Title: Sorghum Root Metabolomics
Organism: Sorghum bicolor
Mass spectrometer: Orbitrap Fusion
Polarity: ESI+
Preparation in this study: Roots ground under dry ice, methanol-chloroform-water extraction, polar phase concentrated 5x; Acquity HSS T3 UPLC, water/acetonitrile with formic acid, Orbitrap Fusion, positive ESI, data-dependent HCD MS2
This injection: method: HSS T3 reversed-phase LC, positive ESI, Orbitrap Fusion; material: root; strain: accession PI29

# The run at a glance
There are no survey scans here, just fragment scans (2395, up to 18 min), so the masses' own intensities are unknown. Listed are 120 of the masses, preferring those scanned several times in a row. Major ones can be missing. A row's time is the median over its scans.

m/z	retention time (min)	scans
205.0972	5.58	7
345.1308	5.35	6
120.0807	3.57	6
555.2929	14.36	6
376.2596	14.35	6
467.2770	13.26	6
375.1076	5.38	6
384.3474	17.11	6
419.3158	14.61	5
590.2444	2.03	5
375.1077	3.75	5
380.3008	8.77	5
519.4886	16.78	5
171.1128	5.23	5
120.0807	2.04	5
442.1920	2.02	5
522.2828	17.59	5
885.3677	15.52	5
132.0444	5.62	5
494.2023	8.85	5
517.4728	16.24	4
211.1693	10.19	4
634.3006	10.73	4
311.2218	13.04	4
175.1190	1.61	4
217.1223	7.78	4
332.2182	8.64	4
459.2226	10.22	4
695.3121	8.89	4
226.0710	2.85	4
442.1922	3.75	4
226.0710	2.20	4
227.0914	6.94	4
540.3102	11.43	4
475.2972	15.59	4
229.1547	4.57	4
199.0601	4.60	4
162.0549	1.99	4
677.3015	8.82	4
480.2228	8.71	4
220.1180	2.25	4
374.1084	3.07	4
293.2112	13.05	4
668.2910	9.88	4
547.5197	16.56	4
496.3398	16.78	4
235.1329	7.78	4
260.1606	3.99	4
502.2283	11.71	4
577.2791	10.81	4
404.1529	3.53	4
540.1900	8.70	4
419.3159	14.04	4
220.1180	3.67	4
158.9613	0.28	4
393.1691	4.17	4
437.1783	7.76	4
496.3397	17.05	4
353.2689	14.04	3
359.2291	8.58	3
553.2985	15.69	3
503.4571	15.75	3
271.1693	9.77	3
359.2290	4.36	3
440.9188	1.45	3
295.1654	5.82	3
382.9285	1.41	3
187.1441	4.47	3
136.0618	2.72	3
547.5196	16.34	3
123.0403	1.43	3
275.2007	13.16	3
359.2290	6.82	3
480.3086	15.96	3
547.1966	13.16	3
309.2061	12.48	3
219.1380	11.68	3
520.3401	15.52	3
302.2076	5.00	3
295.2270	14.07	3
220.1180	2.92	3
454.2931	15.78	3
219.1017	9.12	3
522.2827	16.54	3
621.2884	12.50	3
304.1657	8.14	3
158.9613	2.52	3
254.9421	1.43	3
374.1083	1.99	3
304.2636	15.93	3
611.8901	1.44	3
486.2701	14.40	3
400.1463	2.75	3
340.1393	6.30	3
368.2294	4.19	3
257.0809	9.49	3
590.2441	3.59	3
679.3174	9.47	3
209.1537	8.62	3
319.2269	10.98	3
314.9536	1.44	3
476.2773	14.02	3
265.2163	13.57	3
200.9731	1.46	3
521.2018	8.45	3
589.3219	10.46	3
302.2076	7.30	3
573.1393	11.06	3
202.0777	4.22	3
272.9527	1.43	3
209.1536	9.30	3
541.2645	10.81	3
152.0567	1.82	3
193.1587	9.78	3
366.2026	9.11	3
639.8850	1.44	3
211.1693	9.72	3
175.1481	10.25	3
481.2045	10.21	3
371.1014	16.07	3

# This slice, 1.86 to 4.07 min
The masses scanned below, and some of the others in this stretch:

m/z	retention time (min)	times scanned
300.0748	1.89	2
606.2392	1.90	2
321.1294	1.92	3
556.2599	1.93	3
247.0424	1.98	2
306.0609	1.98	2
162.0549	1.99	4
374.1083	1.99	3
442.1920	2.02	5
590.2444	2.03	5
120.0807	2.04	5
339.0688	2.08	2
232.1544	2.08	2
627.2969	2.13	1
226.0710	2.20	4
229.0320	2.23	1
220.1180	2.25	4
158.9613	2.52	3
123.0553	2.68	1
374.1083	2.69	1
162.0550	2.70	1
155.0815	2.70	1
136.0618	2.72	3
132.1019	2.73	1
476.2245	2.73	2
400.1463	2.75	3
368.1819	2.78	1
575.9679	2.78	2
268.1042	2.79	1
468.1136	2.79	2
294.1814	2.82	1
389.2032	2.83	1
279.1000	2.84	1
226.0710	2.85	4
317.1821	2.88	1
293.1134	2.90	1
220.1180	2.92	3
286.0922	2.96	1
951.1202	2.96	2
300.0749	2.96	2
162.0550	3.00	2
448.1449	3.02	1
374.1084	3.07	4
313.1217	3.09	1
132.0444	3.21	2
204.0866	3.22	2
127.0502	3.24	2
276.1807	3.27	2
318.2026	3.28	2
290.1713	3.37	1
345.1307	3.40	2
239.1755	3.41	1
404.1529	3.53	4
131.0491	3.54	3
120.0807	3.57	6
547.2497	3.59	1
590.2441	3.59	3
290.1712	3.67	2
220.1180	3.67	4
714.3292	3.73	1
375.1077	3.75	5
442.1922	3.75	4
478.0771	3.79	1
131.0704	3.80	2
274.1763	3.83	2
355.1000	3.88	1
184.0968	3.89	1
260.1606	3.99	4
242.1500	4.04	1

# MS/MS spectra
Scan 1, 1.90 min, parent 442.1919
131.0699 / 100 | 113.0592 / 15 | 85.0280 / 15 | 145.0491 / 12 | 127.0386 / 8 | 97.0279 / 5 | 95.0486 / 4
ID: Likely formula C17H28O12 ([M+NH4]+, ion C17H32NO12+). Estimated probability 0.99.
Peak formulas, by exact mass: 145.0491 C6H9O4+; 131.0699 C6H11O3+; 127.0386 C6H7O3+; 113.0592 C6H9O2+; 97.0279 C5H5O2+; 85.0280 C4H5O2+

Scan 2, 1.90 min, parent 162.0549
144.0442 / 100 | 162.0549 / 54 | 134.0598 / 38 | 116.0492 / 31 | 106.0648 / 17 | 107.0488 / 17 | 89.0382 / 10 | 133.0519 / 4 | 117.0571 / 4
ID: Likely formula C9H7NO2 ([M+H]+, ion C9H8NO2+). Estimated probability 0.95.
Candidates for C9H7NO2 [M+H]+, with the chance of each: 6% Quinoline-4,8-diol, Oc1ccnc2c(O)cccc12; 5% quinoline-2,6-diol, Oc1ccc2nc(O)ccc2c1; 4% 1,5-isoquinolinediol, O=c1[nH]ccc2c(O)cccc12; 4% 4,6-Dihydroxyquinoline, O=c1cc[nH]c2ccc(O)cc12; 81% not listed
Peak formulas, by exact mass: 162.0549 C9H8NO2+ (precursor); 144.0442 C9H6NO+ loss of H2O; 134.0598 C8H8NO+ loss of CO; 116.0492 C8H6N+ loss of CH2O2; 107.0488 C7H7O+ loss of C2HNO; 106.0648 C7H8N+ loss of C2O2; 89.0382 C7H5+ loss of C2H3NO2

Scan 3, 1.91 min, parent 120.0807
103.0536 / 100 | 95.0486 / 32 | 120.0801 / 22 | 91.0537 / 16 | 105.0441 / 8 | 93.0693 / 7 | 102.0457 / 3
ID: Composition C8H10N+; not identified further. Estimated probability 1.00.
Peak formulas, by exact mass: 120.0801 C8H10N+ (precursor); 103.0536 C8H7+ loss of NH3; 93.0693 C7H9+ loss of HCN; 91.0537 C7H7+ loss of CH3N

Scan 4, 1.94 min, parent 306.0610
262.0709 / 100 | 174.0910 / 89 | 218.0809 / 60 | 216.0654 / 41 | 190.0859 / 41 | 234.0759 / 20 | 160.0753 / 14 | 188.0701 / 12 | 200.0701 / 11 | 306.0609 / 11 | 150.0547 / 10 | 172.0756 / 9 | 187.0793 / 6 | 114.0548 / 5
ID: Best formula C14H11NO7 as [M+H]+; not identified further.
Peak formulas, by exact mass: 306.0609 C14H12NO7+ (precursor); 262.0709 C13H12NO5+ loss of CO2; 234.0759 C12H12NO4+ loss of C2O3; 218.0809 C12H12NO3+ loss of C2O4; 216.0654 C12H10NO3+ loss of C2H2O4; 200.0701 C12H10NO2+; 190.0859 C11H12NO2+; 188.0701 C11H10NO2+; 174.0910 C11H12NO+; 172.0756 C11H10NO+; 160.0753 C10H10NO+; 150.0547 C8H8NO2+

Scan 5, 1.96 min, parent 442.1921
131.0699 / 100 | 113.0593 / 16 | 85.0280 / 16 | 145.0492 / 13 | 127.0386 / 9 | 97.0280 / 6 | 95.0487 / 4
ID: Likely formula C17H28O12 ([M+NH4]+, ion C17H32NO12+). Estimated probability 0.99.
Peak formulas, by exact mass: 145.0492 C6H9O4+; 131.0699 C6H11O3+; 127.0386 C6H7O3+; 113.0593 C6H9O2+; 97.0280 C5H5O2+; 85.0280 C4H5O2+

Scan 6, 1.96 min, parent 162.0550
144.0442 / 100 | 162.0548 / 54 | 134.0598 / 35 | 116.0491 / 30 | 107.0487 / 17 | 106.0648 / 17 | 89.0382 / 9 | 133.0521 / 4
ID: Likely formula C9H7NO2 ([M+H]+, ion C9H8NO2+). Estimated probability 0.95. Likely class: Quinolines and derivatives.
Candidates for C9H7NO2 [M+H]+, with the chance of each: 6% Quinoline-4,8-diol, Oc1ccnc2c(O)cccc12; 5% quinoline-2,6-diol, Oc1ccc2nc(O)ccc2c1; 4% 1,5-isoquinolinediol, O=c1[nH]ccc2c(O)cccc12; 4% 4,6-Dihydroxyquinoline, O=c1cc[nH]c2ccc(O)cc12; 81% not listed
Peak formulas, by exact mass: 162.0548 C9H8NO2+ (precursor); 144.0442 C9H6NO+ loss of H2O; 134.0598 C8H8NO+ loss of CO; 116.0491 C8H6N+ loss of CH2O2; 107.0487 C7H7O+ loss of C2HNO; 106.0648 C7H8N+ loss of C2O2; 89.0382 C7H5+ loss of C2H3NO2

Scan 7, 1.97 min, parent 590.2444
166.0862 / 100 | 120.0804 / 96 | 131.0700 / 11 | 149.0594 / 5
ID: Composition C26H40NO14+; not identified further. Estimated probability 0.99. Likely class: Carboxylic acids and derivatives.
Peak formulas, by exact mass: 166.0862 C9H12NO2+; 149.0594 C9H9O2+; 131.0700 C6H11O3+; 120.0804 C8H10N+

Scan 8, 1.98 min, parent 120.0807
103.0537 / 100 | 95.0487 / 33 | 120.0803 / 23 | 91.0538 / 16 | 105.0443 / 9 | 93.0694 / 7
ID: Composition C8H10N+; not identified further. Estimated probability 1.00.
Peak formulas, by exact mass: 120.0803 C8H10N+ (precursor); 103.0537 C8H7+ loss of NH3; 93.0694 C7H9+ loss of HCN; 91.0538 C7H7+ loss of CH3N

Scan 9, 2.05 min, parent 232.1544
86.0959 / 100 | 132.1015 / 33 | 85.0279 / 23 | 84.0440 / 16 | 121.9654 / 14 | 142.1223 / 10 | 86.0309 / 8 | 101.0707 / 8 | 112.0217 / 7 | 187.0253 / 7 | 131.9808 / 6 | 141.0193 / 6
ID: Composition C11H22NO4+; not identified further. Estimated probability 0.97. Likely class: Carboxylic acids and derivatives.
Peak formulas, by exact mass: 142.1223 C8H16NO+ loss of C3H6O3; 132.1015 C6H14NO2+; 86.0959 C5H12N+; 85.0279 C4H5O2+; 84.0440 C4H6NO+

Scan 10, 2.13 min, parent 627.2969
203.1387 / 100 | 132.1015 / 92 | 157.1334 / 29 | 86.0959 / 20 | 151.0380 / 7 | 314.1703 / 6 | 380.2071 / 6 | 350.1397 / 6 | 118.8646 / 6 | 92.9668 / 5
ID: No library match. No formula scored well. Low-mass fragments fit 157.1334 C8H17N2O+, 132.1015 C6H14NO2+, 86.0959 C5H12N+.

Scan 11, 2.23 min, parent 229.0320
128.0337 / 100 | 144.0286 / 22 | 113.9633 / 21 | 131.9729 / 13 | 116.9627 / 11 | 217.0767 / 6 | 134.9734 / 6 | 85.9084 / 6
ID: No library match. No formula scored well.

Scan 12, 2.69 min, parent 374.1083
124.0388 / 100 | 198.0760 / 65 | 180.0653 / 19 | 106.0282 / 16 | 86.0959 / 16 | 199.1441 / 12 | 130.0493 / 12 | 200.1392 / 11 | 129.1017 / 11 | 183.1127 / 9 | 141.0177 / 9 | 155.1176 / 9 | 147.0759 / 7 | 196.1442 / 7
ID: Likely formula C15H19NO10 ([M+H]+, ion C15H20NO10+). Estimated probability 0.79.
Candidates for C15H19NO10 [M+H]+, with the chance of each: 8% O=C(OCC(O)COC1OC(C(=O)O)C(O)C(O)C1O)c1cccnc1 (in silico); 4% O=C(OCC(CO)OC1OC(C(=O)O)C(O)C(O)C1O)c1cccnc1 (in silico); 88% not listed
Peak formulas, by exact mass: 198.0760 C9H12NO4+; 180.0653 C9H10NO3+; 141.0177 C6H5O4+; 130.0493 C5H8NO3+; 124.0388 C6H6NO2+; 106.0282 C6H4NO+; 86.0959 C5H12N+

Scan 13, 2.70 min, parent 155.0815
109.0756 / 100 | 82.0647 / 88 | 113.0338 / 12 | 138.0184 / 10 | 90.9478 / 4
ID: Likely formula C7H10N2O2 ([M+H]+, ion C7H11N2O2+). Estimated probability 0.90.
Peak formulas, by exact mass: 113.0338 C4H5N2O2+ loss of C3H6; 109.0756 C6H9N2+ loss of CH2O2; 82.0647 C5H8N+ loss of C2H3NO2

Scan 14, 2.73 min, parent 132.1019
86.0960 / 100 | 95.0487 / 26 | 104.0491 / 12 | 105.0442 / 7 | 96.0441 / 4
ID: Likely formula C6H13NO2 ([M+H]+, ion C6H14NO2+). Estimated probability 0.98.
Candidates for C6H13NO2 [M+H]+, with the chance of each: 25% Isoleucine, CCC(C)C(N)C(=O)O; 3% Leucine, CC(C)CC(N)C(=O)O; 72% not listed
Peak formulas, by exact mass: 86.0960 C5H12N+ loss of CH2O2

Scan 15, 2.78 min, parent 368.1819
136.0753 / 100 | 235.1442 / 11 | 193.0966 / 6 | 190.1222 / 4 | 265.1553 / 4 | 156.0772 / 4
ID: Tentative composition C17H26N3O6+. Estimated probability 0.76.
Candidates for C17H25N3O6 [M+H]+, with the chance of each: 16% Tyr-Val-Ser, CC(C)C(NC(=O)C(N)Cc1ccc(O)cc1)C(=O)NC(CO)C(=O)O; 6% Tyr-Ser-Val, CC(C)C(NC(=O)C(CO)NC(=O)C(N)Cc1ccc(O)cc1)C(=O)O; 3% Val-Tyr-Ser, CC(C)C(N)C(=O)NC(Cc1ccc(O)cc1)C(=O)NC(CO)C(=O)O; 75% not listed
Peak formulas, by exact mass: 235.1442 C13H19N2O2+; 193.0966 C10H13N2O2+; 190.1222 C12H16NO+; 136.0753 C8H10NO+

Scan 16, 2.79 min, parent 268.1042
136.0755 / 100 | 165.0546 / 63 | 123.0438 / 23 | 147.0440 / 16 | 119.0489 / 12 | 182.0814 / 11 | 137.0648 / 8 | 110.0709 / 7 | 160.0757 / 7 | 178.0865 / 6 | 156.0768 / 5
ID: The ion is best explained as C10H14N5O4+.
Peak formulas, by exact mass: 156.0768 C6H10N3O2+; 136.0755 C8H10NO+; 123.0438 C7H7O2+; 110.0709 C5H8N3+

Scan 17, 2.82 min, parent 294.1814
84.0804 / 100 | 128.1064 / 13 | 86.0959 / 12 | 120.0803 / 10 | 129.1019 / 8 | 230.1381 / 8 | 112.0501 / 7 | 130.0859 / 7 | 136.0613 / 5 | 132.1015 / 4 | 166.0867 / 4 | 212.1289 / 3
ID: Composition C15H24N3O3+; not identified further. Estimated probability 1.00.
Peak formulas, by exact mass: 132.1015 C6H14NO2+; 130.0859 C6H12NO2+; 129.1019 C6H13N2O+; 128.1064 C7H14NO+; 120.0803 C8H10N+; 112.0501 C4H6N3O+; 86.0959 C5H12N+; 84.0804 C5H10N+

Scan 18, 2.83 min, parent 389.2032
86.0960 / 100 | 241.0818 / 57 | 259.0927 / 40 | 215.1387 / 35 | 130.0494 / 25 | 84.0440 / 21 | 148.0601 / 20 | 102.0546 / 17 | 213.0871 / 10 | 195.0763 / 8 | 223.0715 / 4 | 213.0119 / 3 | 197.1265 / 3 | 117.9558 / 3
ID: Likely formula C16H28N4O7 ([M+H]+, ion C16H29N4O7+). Estimated probability 0.94.
Peak formulas, by exact mass: 259.0927 C10H15N2O6+; 241.0818 C10H13N2O5+; 215.1387 C10H19N2O3+; 213.0871 C9H13N2O4+; 195.0763 C9H11N2O3+; 148.0601 C5H10NO4+; 130.0494 C5H8NO3+; 102.0546 C4H8NO2+; 86.0960 C5H12N+; 84.0440 C4H6NO+

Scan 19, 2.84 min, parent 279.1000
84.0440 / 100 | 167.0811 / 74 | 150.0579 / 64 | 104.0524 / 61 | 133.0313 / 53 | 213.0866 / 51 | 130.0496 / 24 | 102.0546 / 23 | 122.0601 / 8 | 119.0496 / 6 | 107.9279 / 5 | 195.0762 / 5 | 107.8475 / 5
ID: Tentatively Glu-Met, CSCCC(NC(=O)C(N)CCC(=O)O)C(=O)O or a related isomer (C10H18N2O5S, [M+H]+). Estimated probability 0.51.
Peak formulas, by exact mass: 213.0866 C9H13N2O4+; 195.0762 C9H11N2O3+; 167.0811 C8H11N2O2+; 150.0579 C5H12NO2S+; 133.0313 C5H9O2S+; 130.0496 C5H8NO3+; 122.0601 C7H8NO+; 119.0496 C8H7O+; 104.0524 C4H10NS+; 102.0546 C4H8NO2+; 84.0440 C4H6NO+

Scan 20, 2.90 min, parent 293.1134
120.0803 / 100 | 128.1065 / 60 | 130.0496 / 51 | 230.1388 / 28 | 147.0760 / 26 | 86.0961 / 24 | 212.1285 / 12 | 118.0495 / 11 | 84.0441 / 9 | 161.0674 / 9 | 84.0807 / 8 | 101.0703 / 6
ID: Tentative composition C14H17N2O5+. Estimated probability 0.60.
Peak formulas, by exact mass: 147.0760 C5H11N2O3+; 130.0496 C5H8NO3+; 120.0803 C8H10N+; 118.0495 C4H8NO3+; 101.0703 C4H9N2O+; 86.0961 C5H12N+; 84.0807 C5H10N+; 84.0441 C4H6NO+

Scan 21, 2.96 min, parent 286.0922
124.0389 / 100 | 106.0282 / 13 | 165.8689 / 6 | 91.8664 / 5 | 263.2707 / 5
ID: Likely formula C12H15NO7 ([M+H]+, ion C12H16NO7+). Estimated probability 0.79.
Candidates for C12H15NO7 [M+H]+, with the chance of each: 35% Buchananine, O=C(OCC1OC(O)C(O)C(O)C1O)c1cccnc1; 65% not listed
Peak formulas, by exact mass: 124.0389 C6H6NO2+; 106.0282 C6H4NO+

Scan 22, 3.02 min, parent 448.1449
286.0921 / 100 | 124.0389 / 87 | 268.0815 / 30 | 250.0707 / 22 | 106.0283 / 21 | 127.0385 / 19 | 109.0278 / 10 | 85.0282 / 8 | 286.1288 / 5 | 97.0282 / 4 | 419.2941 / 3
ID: Composition C18H26NO12+; not identified further. Estimated probability 1.00.
Peak formulas, by exact mass: 286.0921 C12H16NO7+; 268.0815 C12H14NO6+; 250.0707 C12H12NO5+; 127.0385 C6H7O3+; 124.0389 C6H6NO2+; 109.0278 C6H5O2+; 106.0283 C6H4NO+; 97.0282 C5H5O2+; 85.0282 C4H5O2+

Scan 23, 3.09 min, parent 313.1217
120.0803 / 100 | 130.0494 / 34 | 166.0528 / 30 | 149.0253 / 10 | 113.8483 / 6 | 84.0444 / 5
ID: Likely formula C14H20N2O4S ([M+H]+, ion C14H21N2O4S+). Estimated probability 0.97.
Candidates for C14H20N2O4S [M+H]+, with the chance of each: 48% CS(=O)CCC(NC(=O)C(N)Cc1ccccc1)C(=O)O; 52% not listed
Peak formulas, by exact mass: 166.0528 C5H12NO3S+; 130.0494 C5H8NO3+; 120.0803 C8H10N+; 84.0444 C4H6NO+

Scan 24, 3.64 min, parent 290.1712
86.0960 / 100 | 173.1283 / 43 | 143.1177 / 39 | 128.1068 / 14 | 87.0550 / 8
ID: Likely formula C12H23N3O5 ([M+H]+, ion C12H24N3O5+). Estimated probability 0.99.
Peak formulas, by exact mass: 173.1283 C8H17N2O2+; 143.1177 C7H15N2O+; 128.1068 C7H14NO+; 87.0550 C3H7N2O+; 86.0960 C5H12N+

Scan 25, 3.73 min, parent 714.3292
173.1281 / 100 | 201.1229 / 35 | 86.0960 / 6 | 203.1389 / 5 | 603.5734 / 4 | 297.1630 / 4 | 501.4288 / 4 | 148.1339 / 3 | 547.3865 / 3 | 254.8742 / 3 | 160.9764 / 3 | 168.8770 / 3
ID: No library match. No formula scored well. Low-mass fragments fit 173.1281 C8H17N2O2+, 86.0960 C5H12N+.

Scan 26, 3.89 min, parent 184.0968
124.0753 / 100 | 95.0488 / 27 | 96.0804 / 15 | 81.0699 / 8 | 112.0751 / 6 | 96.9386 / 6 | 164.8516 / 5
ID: Composition C9H14NO3+; not identified further. Estimated probability 1.00.
Peak formulas, by exact mass: 124.0753 C7H10NO+ loss of C2H4O2; 112.0751 C6H10NO+ loss of C3H4O2; 96.0804 C6H10N+ loss of C3H4O3; 95.0488 C6H7O+ loss of C3H7NO2; 81.0699 C6H9+

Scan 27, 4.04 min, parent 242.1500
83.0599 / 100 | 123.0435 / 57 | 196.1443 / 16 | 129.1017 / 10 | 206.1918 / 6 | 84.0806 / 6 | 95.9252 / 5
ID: Likely formula C11H19N3O3 ([M+H]+, ion C11H20N3O3+). Estimated probability 0.75.
Peak formulas, by exact mass: 196.1443 C10H18N3O+ loss of CH2O2; 129.1017 C6H13N2O+; 123.0435 C7H7O2+; 84.0806 C5H10N+; 83.0599 C4H7N2+

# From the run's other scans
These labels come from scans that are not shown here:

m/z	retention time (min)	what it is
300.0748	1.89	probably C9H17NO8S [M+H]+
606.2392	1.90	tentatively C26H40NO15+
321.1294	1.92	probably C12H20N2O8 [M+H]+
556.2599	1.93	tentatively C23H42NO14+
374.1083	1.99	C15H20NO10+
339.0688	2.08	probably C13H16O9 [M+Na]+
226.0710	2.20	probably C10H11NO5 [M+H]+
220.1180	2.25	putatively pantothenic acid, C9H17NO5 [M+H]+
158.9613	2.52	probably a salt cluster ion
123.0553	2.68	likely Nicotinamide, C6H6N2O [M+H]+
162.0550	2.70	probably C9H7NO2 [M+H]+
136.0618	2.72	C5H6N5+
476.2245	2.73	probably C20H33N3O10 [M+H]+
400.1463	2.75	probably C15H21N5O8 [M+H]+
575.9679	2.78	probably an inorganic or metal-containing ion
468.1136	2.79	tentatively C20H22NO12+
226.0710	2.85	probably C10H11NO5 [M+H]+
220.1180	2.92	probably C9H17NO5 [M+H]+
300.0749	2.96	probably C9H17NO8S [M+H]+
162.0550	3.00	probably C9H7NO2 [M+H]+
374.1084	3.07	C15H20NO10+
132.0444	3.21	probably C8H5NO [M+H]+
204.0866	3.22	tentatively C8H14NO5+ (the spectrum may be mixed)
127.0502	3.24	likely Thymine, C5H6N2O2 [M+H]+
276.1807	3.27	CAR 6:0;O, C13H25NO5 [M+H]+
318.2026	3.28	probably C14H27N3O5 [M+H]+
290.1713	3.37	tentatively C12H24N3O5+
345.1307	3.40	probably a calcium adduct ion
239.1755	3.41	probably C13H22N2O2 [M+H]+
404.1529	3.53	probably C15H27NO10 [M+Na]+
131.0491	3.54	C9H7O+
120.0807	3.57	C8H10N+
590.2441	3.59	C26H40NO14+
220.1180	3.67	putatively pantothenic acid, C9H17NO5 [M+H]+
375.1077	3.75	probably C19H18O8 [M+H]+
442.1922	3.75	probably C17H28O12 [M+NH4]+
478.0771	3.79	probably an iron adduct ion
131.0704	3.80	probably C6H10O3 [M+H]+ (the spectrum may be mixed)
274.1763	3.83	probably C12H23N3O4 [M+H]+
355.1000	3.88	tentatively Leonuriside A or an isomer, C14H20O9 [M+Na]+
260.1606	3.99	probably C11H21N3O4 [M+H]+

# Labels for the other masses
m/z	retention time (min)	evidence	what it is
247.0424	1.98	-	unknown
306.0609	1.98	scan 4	probably C14H11NO7 [M+H]+
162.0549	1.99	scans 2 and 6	probably C9H7NO2 [M+H]+
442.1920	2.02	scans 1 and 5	probably C17H28O12 [M+NH4]+
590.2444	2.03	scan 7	C26H40NO14+
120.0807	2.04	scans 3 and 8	C8H10N+
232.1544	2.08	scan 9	C11H22NO4+
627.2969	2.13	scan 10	unknown
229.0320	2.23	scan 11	unknown
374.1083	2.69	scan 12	probably C15H19NO10 [M+H]+
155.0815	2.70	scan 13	probably C7H10N2O2 [M+H]+
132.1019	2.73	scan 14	probably C6H13NO2 [M+H]+
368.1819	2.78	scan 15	tentatively C17H26N3O6+
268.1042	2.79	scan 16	C10H14N5O4+
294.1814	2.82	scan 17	C15H24N3O3+
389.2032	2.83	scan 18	probably C16H28N4O7 [M+H]+
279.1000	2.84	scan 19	tentatively Glu-Met or an isomer, C10H18N2O5S [M+H]+
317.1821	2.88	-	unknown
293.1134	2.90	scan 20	tentatively C14H17N2O5+
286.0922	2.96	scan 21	probably C12H15NO7 [M+H]+
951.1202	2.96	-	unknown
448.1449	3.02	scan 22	C18H26NO12+
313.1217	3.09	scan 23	probably C14H20N2O4S [M+H]+
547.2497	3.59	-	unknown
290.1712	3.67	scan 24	probably C12H23N3O5 [M+H]+
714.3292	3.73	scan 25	unknown
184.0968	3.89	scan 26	C9H14NO3+
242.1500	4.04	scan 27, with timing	probably [M+H-H2O]+ of the molecule that gives 260.1606 (C11H21N3O4)

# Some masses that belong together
- At 3.99 min, 2 masses probably come from one molecule, C11H21N3O4: 260.1606 [M+H]+ and 242.1500 [M+H-H2O]+.